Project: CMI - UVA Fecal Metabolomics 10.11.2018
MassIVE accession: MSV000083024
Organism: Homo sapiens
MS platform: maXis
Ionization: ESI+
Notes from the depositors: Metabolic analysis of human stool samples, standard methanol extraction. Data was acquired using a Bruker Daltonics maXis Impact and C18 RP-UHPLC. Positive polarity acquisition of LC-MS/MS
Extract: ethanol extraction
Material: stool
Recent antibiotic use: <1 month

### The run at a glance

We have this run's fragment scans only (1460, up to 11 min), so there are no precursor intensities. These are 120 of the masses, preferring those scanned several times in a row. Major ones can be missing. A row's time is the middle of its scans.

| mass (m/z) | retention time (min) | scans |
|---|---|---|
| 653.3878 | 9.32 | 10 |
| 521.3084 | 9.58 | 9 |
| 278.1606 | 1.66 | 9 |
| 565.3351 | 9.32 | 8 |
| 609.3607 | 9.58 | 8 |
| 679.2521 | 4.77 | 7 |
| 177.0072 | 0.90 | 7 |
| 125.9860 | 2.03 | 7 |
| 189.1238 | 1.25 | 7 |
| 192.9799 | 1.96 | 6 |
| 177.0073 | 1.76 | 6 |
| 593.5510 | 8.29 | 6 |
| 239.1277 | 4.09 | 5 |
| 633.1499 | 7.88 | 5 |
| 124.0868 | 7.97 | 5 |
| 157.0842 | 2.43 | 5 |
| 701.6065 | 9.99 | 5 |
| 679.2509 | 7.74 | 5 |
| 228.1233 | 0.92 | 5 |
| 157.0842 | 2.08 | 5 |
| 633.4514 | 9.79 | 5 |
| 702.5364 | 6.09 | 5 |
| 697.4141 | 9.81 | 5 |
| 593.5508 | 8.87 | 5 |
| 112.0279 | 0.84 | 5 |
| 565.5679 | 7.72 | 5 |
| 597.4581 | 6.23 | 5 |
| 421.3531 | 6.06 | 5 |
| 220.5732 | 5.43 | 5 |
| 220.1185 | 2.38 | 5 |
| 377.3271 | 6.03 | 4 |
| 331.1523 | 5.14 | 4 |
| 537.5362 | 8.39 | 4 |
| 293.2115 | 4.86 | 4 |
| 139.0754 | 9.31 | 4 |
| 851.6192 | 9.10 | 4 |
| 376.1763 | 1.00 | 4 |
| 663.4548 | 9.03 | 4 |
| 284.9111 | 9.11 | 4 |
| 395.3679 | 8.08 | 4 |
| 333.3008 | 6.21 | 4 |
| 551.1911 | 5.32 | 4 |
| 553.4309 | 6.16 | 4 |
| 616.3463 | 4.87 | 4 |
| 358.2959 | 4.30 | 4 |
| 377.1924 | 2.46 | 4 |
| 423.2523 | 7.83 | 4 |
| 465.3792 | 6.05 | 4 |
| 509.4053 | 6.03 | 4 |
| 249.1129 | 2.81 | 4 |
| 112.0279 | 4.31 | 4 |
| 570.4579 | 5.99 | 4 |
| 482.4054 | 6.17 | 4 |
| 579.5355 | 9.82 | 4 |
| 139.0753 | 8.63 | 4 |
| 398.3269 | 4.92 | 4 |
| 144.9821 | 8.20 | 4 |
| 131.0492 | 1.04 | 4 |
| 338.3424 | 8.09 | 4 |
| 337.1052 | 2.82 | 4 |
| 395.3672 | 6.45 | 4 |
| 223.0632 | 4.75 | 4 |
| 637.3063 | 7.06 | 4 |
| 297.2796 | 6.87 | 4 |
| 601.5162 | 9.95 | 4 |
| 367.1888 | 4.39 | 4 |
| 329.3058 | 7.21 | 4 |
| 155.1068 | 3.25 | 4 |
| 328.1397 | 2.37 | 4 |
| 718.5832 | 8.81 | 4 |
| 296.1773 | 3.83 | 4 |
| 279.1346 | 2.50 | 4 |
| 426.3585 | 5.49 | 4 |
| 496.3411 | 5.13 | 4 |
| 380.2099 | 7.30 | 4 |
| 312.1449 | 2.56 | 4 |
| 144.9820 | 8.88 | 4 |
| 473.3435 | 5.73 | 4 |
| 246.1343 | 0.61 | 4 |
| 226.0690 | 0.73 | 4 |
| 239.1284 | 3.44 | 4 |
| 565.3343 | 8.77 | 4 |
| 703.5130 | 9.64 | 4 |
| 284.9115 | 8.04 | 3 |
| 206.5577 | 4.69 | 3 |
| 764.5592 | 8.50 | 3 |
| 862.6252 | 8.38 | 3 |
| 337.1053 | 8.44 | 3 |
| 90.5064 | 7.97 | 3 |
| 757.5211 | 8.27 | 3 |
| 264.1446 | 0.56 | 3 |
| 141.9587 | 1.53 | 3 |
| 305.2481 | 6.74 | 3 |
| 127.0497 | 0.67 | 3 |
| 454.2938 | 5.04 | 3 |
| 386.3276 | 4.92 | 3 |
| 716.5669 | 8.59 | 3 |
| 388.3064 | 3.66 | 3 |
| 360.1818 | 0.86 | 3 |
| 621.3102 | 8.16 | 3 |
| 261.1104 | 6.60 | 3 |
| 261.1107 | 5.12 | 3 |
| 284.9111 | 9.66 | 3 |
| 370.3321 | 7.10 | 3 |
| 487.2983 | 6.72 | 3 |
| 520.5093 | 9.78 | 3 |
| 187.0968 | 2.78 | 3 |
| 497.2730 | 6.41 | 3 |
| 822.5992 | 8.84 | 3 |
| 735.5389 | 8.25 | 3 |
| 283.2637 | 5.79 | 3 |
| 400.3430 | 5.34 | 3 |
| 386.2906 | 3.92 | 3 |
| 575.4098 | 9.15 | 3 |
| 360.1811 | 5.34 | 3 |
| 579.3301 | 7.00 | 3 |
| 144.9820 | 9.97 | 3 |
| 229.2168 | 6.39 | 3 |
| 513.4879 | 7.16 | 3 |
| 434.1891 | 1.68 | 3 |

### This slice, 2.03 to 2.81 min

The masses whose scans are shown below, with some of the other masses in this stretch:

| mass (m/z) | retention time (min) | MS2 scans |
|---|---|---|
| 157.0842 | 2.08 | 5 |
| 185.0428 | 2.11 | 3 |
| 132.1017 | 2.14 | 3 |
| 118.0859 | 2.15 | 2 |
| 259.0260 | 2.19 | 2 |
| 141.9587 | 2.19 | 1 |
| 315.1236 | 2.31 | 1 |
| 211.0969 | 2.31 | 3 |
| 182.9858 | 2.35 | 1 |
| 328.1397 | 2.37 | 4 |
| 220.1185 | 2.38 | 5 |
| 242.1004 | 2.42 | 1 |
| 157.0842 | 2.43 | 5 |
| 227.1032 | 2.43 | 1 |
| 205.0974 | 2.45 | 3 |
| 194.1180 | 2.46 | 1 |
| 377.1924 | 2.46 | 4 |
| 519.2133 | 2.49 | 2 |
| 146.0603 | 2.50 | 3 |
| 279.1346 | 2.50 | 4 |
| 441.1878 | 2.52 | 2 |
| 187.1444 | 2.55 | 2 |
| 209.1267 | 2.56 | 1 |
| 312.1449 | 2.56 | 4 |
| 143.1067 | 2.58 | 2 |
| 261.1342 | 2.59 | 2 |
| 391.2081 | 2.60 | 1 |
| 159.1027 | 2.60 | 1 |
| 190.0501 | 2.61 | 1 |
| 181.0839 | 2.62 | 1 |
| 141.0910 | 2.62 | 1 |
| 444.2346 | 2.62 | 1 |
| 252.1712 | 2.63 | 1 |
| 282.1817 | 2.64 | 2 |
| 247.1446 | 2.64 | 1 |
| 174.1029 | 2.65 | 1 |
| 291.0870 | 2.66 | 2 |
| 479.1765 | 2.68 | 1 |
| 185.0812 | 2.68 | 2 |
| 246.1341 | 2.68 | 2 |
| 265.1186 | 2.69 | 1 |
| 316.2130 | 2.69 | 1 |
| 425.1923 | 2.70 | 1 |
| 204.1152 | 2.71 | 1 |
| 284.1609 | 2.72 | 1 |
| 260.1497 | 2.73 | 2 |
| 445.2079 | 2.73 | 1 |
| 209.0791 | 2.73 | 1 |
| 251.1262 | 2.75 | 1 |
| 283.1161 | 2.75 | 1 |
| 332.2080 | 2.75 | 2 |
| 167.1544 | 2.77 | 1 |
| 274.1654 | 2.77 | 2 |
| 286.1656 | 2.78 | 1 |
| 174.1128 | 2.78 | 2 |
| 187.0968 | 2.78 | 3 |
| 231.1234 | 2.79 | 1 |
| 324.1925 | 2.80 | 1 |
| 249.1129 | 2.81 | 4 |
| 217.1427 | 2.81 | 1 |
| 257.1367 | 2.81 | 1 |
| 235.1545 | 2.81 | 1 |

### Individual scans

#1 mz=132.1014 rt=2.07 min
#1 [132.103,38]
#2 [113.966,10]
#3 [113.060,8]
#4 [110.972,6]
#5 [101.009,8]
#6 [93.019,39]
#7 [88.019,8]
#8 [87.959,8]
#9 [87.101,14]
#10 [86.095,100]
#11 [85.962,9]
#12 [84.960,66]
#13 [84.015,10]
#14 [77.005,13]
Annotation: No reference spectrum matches. No confident formula. Losses from the precursor: CH2O2 to 86.095.

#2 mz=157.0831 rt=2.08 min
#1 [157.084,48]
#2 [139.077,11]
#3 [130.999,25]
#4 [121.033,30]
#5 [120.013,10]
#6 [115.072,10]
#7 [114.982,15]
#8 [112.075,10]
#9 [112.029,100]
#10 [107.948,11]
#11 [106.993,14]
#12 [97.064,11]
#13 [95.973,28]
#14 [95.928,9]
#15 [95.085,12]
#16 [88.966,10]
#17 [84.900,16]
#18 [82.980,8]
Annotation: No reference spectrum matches. No confident formula. Small ions: 112.075 C6H10NO+.

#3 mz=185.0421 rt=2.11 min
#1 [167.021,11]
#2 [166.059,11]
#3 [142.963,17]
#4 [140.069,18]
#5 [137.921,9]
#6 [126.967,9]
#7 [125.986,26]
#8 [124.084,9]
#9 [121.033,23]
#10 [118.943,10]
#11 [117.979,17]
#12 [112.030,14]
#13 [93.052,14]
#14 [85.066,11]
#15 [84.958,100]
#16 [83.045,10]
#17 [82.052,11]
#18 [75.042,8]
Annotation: Tentative composition C6H10NaO5+. The call may need more than this one scan. Much of the strong signal is not assigned to this ion.

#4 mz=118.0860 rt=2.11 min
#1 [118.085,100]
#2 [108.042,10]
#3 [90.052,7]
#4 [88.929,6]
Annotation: Tentative composition C5H12NO2+. A better scan would help confirm this.

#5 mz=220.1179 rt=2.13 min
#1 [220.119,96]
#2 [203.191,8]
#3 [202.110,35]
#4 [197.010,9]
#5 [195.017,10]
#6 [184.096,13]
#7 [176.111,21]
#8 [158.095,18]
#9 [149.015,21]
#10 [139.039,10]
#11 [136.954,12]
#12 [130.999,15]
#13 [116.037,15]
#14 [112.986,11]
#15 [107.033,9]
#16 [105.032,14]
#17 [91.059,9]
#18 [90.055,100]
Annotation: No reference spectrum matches. No confident formula. Losses from the precursor: 2 H2O to 184.096. Small ions: 107.033 C3H7O4+, 90.055 C3H8NO2+.

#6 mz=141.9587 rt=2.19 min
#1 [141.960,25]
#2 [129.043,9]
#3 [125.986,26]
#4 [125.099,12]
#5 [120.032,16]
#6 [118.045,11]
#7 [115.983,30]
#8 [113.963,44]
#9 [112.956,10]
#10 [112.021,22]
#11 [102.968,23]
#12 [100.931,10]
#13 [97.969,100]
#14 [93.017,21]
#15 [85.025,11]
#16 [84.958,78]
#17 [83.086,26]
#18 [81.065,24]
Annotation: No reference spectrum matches. No confident formula. Losses from the precursor: CO to 113.963, CO2 to 97.969.

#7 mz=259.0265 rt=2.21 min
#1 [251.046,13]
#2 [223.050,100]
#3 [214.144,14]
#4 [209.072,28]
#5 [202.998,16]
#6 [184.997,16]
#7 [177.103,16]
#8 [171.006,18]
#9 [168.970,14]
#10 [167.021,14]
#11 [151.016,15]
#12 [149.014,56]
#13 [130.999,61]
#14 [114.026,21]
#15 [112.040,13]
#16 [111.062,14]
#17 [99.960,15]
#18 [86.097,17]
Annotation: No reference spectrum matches. No confident formula. Losses from the precursor: HCl to 223.050.

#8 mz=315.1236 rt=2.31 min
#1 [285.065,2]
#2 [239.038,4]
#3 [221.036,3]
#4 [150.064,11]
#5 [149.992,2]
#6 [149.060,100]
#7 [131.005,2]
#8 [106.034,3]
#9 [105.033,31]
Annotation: Likely Diethylene glycol dibenzoate, O=C(OCCOCCOC(=O)c1ccccc1)c1ccccc1 (C18H18O5, [M+H]+). A better scan would help confirm this. Confidence 0.87.
Peak assignments: 105.033 C7H5O+ benzoyl; 149.060 C9H9O2+
Candidates for C18H18O5 [M+H]+, with the chance of each: Diethylene glycol dibenzoate, O=C(OCCOCCOC(=O)c1ccccc1)c1ccccc1 87%; none of these 13%

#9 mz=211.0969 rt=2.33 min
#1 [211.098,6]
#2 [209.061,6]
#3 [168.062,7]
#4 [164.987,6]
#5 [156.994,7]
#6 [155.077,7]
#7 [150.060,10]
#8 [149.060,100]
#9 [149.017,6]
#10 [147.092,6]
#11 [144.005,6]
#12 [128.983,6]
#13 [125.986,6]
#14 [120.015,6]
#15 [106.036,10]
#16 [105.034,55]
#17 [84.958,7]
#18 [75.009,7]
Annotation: Likely 2-(2-Hydroxyethoxy)ethyl benzoate, O=C(OCCOCCO)c1ccccc1 (C11H14O4, [M+H]+). A better scan would help confirm this. Confidence 0.77.
Peak assignments: 105.034 C7H5O+ benzoyl; 149.060 C9H9O2+ loss of C2H6O2; 211.098 C11H15O4+ (precursor)
Candidates for C11H14O4 [M+H]+, with the chance of each: 2-(2-Hydroxyethoxy)ethyl benzoate, O=C(OCCOCCO)c1ccccc1 77%; none of these 23%

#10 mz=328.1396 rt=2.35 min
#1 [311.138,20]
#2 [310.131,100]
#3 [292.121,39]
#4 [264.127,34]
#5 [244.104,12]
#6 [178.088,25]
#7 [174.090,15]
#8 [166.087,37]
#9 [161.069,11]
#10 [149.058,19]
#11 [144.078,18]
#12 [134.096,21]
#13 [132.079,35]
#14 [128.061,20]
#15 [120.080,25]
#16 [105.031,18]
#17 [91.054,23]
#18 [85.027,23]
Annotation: Likely formula C15H21NO7 ([M+H]+, ion C15H22NO7+).

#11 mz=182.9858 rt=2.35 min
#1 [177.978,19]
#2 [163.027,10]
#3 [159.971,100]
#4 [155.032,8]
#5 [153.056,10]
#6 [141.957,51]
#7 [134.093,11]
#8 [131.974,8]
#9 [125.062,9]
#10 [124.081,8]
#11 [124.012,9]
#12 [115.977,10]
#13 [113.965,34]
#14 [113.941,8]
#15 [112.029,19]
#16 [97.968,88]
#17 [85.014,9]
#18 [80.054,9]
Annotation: Likely inorganic or metal-containing ion. Confidence 0.80.

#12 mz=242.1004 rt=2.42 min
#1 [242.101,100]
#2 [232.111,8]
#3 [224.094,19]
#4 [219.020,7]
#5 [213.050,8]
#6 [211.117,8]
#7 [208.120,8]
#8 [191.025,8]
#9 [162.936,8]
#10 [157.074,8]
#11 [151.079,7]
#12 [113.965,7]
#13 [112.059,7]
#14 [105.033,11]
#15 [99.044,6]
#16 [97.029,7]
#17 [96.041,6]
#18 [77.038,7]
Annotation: Composition C9H17NNaO5+; not identified further. Another ion of the same compound would help confirm this.

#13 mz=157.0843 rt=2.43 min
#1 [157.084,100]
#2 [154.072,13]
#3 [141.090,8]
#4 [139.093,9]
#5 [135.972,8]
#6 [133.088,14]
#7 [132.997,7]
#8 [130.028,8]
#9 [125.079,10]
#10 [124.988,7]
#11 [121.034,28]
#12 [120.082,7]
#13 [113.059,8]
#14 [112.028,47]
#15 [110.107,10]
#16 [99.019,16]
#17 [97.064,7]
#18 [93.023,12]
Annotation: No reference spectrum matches. No confident formula. Losses from the precursor: C2H4O2 to 97.064. Small ions: 99.019 C3H3N2O2+.

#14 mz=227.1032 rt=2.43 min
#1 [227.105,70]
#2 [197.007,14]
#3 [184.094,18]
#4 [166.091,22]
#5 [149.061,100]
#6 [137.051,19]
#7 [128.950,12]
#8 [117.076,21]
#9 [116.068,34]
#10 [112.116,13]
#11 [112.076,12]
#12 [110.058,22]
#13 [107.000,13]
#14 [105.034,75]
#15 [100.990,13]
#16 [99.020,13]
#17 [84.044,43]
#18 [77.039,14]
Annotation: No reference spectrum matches. No confident formula. Small ions: 112.076 C6H10NO+, 84.044 C4H6NO+, 77.039 C6H5+. Possible markers: 84.044 (glutamate or glutamine fragment).

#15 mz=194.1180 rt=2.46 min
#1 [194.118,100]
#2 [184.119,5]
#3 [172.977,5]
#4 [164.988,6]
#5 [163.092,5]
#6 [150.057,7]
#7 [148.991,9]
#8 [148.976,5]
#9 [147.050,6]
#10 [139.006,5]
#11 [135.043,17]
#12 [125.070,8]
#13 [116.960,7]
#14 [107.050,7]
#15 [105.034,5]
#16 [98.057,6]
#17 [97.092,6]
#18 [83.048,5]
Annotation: Likely formula C11H15NO2 ([M+H]+, ion C11H16NO2+).

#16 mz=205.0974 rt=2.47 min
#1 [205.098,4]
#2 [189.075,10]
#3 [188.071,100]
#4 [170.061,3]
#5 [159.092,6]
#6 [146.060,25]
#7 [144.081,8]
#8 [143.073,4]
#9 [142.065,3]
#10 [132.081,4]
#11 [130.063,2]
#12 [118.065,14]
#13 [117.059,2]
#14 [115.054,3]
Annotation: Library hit: Tryptophan; C11H12N2O2; [M+H]+; c1ccc2c(CC(N)C(=O)O)c[nH]c2c1. The isomer O=C(O)CNCc1c[nH]c2ccccc12 fits about as well.
Peak assignments: 115.054 C9H7+ loss of C2H6N2O2; 118.065 C8H8N+ loss of C3H5NO2; 132.081 C9H10N+ loss of C2H3NO2; 142.065 C10H8N+ loss of CH5NO2; 144.081 C10H10N+ loss of CH3NO2; 146.060 C9H8NO+ loss of C2H5NO; 159.092 C10H11N2+ loss of CH2O2; 170.061 C11H8NO+ loss of H2O + NH3; 188.071 C11H10NO2+ loss of NH3; 205.098 C11H13N2O2+ (precursor)

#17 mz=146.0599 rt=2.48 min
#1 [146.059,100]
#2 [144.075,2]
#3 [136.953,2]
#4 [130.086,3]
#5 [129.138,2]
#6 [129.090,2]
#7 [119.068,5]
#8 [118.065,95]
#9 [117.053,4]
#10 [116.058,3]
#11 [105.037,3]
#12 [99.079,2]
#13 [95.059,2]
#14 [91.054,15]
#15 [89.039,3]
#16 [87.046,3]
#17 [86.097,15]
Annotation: Composition C9H8NO+; not identified further. A better scan would help confirm this. Confidence 0.98.
Peak assignments: 91.054 C7H7+ loss of C2HNO; 118.065 C8H8N+ loss of CO; 146.059 C9H8NO+ (precursor)

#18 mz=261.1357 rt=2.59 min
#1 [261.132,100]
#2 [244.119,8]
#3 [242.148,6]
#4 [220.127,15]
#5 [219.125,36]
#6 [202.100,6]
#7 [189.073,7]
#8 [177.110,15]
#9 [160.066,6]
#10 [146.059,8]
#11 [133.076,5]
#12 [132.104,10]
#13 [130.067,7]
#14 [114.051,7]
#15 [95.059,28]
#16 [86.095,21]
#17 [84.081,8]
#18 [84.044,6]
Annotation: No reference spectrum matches. No confident formula. Losses from the precursor: C2H2O to 219.125. Small ions: 133.076 C8H9N2+, 84.081 C5H10N+. Possible markers: 84.081 (lysine or pipecolate immonium).

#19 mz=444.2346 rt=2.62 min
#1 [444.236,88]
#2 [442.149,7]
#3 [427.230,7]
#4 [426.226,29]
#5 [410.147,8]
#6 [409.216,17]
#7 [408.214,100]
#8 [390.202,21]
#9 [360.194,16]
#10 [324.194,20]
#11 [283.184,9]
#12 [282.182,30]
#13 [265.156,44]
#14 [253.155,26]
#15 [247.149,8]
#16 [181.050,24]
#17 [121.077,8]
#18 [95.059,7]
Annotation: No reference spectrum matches. Formula candidates: C18H39NO9P+ 0.32; C23H35NNaO6+ 0.09. Losses from the precursor: 3 H2O to 390.202, C6H10O5 to 282.182.

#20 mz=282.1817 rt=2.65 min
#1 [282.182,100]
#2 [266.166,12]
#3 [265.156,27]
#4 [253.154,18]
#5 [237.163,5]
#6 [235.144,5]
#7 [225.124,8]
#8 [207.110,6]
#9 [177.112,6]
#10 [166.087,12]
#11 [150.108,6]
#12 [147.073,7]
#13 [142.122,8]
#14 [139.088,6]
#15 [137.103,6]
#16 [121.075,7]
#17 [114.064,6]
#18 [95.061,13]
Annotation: Tentative composition C14H24N3O3+.

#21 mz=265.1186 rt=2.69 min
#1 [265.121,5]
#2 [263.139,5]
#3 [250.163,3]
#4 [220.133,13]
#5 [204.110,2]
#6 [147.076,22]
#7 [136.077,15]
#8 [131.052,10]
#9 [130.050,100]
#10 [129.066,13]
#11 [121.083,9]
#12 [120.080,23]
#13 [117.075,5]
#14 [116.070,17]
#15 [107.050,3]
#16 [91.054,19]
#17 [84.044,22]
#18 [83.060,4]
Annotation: Likely Phenylacetylglutamine, NC(=O)CCC(NC(=O)Cc1ccccc1)C(=O)O (C13H16N2O4, [M+H]+). Confidence 0.80.
Peak assignments: 83.060 C4H7N2+; 84.044 C4H6NO+; 91.054 C7H7+ benzyl/tropylium; 116.070 C5H10NO2+; 120.080 C8H10N+; 129.066 C5H9N2O2+; 130.050 C5H8NO3+; 147.076 C5H11N2O3+; 265.121 C13H17N2O4+ (precursor)
Candidates for C13H16N2O4 [M+H]+, with the chance of each: Phenylacetylglutamine, NC(=O)CCC(NC(=O)Cc1ccccc1)C(=O)O 80%; none of these 20%

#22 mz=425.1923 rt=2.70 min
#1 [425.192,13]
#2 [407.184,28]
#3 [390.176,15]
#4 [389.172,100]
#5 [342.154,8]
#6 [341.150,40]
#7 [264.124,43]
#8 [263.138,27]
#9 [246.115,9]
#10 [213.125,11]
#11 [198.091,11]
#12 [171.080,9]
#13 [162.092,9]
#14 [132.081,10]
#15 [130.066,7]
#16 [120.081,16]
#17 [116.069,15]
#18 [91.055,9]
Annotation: Likely formula C20H28N2O8 ([M+H]+, ion C20H29N2O8+). Confidence 0.96. Class: Carboxylic acids and derivatives.
Peak assignments: 91.055 C7H7+; 120.081 C8H10N+; 132.081 C9H10N+; 162.092 C10H12NO+; 171.080 C12H11O+; 198.091 C13H12NO+; 263.138 C14H19N2O3+; 264.124 C14H18NO4+; 341.150 C19H21N2O4+; 389.172 C20H25N2O6+ loss of 2 H2O; 425.192 C20H29N2O8+ (precursor)
Candidates for C20H28N2O8 [M+H]+, with the chance of each: O=C(CNC(Cc1ccccc1)C(=O)N1CCCC1C(=O)O)C(O)C(O)C(O)CO (in silico) 19%; O=C(O)C1CCCN1C(=O)C(Cc1ccccc1)NCC1(O)OC(CO)C(O)C1O (in silico) 4%; none of these 77%

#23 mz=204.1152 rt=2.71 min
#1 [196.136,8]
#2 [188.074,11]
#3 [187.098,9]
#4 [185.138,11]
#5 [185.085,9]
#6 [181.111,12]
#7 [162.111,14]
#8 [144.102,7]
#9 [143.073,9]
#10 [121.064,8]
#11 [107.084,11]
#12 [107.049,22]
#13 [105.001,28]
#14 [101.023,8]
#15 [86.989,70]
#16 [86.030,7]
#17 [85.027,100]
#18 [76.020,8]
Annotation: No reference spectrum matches. No confident formula. Small ions: 107.049 C7H7O+.

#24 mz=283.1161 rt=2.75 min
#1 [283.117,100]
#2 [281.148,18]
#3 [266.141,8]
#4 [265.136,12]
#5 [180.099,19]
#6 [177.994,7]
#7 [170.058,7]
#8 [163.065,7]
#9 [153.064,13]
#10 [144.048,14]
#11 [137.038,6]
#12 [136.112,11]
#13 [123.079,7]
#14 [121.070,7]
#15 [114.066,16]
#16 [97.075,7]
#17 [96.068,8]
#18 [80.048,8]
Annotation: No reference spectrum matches. No confident formula. Small ions: 136.112 C9H14N+, 114.066 C4H8N3O+, 97.075 C5H9N2+.

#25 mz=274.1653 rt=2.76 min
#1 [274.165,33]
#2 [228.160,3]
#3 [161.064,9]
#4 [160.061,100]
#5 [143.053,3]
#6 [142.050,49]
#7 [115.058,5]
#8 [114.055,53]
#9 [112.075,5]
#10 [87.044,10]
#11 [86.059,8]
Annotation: Likely formula C13H23NO5 ([M+H]+, ion C13H24NO5+). Confidence 0.99. Class: Carboxylic acids and derivatives.
Peak assignments: 86.059 C4H8NO+; 87.044 C4H7O2+; 112.075 C6H10NO+; 114.055 C5H8NO2+; 142.050 C6H8NO3+; 160.061 C6H10NO4+; 274.165 C13H24NO5+ (precursor)
Candidates for C13H23NO5 [M+H]+, with the chance of each: CCCCCC(=O)CC(NCCCC(=O)O)C(=O)O (in silico) 21%; none of these 79%

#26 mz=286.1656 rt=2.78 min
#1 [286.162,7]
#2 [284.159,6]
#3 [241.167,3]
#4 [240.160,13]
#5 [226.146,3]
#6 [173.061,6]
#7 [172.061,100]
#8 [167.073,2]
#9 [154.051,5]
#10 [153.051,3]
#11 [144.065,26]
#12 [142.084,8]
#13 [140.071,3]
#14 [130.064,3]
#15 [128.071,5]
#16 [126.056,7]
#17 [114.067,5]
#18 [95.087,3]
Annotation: Likely formula C14H23NO5 ([M+H]+, ion C14H24NO5+). Confidence 0.94.
Peak assignments: 128.071 C6H10NO2+; 144.065 C6H10NO3+; 172.061 C7H10NO4+; 240.160 C13H22NO3+ loss of CH2O2

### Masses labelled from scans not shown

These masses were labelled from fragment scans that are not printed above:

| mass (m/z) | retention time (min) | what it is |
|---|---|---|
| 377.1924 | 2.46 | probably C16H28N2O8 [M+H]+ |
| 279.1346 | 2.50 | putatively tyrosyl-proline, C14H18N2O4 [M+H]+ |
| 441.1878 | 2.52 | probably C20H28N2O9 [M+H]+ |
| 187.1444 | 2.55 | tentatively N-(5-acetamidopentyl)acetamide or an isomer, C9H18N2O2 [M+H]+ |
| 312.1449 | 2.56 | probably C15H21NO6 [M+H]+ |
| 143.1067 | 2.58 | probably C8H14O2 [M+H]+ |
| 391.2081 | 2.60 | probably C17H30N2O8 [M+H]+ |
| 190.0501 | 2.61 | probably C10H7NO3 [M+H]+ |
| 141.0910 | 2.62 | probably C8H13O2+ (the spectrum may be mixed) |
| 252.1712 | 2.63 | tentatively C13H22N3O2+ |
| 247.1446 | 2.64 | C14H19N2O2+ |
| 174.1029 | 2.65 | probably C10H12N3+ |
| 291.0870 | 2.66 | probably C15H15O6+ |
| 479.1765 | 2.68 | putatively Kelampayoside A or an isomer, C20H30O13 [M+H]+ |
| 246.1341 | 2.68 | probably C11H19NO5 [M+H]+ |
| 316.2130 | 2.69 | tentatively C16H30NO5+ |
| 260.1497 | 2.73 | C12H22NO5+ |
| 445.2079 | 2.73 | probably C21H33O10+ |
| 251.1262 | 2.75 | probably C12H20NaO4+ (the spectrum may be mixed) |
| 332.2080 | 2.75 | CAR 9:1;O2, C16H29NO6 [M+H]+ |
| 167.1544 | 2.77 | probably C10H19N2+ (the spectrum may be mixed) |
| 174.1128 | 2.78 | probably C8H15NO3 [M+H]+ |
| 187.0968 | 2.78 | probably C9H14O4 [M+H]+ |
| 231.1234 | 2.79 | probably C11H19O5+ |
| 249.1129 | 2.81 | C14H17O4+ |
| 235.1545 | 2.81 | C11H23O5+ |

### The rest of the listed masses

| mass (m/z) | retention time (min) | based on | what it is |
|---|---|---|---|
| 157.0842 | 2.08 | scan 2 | no label |
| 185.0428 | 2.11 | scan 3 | tentatively C6H10NaO5+ (the spectrum may be mixed) |
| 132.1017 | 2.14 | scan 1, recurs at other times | no label (perhaps background, or a peak's tail) |
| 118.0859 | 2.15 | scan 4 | tentatively C5H12NO2+ |
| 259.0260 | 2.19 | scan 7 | no label |
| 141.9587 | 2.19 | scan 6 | no label |
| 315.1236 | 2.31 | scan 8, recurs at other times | likely Diethylene glycol dibenzoate, C18H18O5 [M+H]+, usually a lab contaminant (perhaps background, or a peak's tail) |
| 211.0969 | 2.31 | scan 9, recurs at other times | likely 2-(2-Hydroxyethoxy)ethyl benzoate, C11H14O4 [M+H]+, usually a lab contaminant (perhaps background, or a peak's tail) |
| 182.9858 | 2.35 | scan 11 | probably an inorganic or metal-containing ion |
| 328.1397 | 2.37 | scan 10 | probably C15H21NO7 [M+H]+ |
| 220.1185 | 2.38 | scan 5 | no label |
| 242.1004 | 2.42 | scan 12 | probably C9H17NNaO5+ |
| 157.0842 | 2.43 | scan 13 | no label |
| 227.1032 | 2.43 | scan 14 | no label |
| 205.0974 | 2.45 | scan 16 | putatively Tryptophan or an isomer, C11H12N2O2 [M+H]+ |
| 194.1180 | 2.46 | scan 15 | probably C11H15NO2 [M+H]+ |
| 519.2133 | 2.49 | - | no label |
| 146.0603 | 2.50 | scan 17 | probably C9H8NO+ |
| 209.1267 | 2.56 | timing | probably [M+Na]+ of the molecule that gives 187.1444 (tentatively N-(5-acetamidopentyl)acetamide or an isomer) |
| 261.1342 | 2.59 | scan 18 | no label |
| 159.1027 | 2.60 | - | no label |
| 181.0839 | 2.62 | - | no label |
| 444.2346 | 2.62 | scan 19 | no label |
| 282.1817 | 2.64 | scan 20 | tentatively C14H24N3O3+ |
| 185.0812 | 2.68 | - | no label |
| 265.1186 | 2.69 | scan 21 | likely Phenylacetylglutamine, C13H16N2O4 [M+H]+ |
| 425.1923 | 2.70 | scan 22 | probably C20H28N2O8 [M+H]+ |
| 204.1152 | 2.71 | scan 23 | no label |
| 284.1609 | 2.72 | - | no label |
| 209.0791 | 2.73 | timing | probably [M+Na]+ of the molecule that gives 187.0968 (C9H14O4) |
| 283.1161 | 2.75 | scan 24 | no label |
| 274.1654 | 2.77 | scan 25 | probably C13H23NO5 [M+H]+ |
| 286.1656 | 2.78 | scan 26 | probably C14H23NO5 [M+H]+ |
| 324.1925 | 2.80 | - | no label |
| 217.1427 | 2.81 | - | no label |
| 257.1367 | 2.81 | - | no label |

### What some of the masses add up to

- At 2.55 min, 2 masses probably come from one molecule, tentatively N-(5-acetamidopentyl)acetamide or an isomer (C9H18N2O2): 187.1444 [M+H]+ and 209.1267 [M+Na]+.
- At 2.78 min, 2 masses probably come from one molecule, C9H14O4: 187.0968 [M+H]+ and 209.0791 [M+Na]+.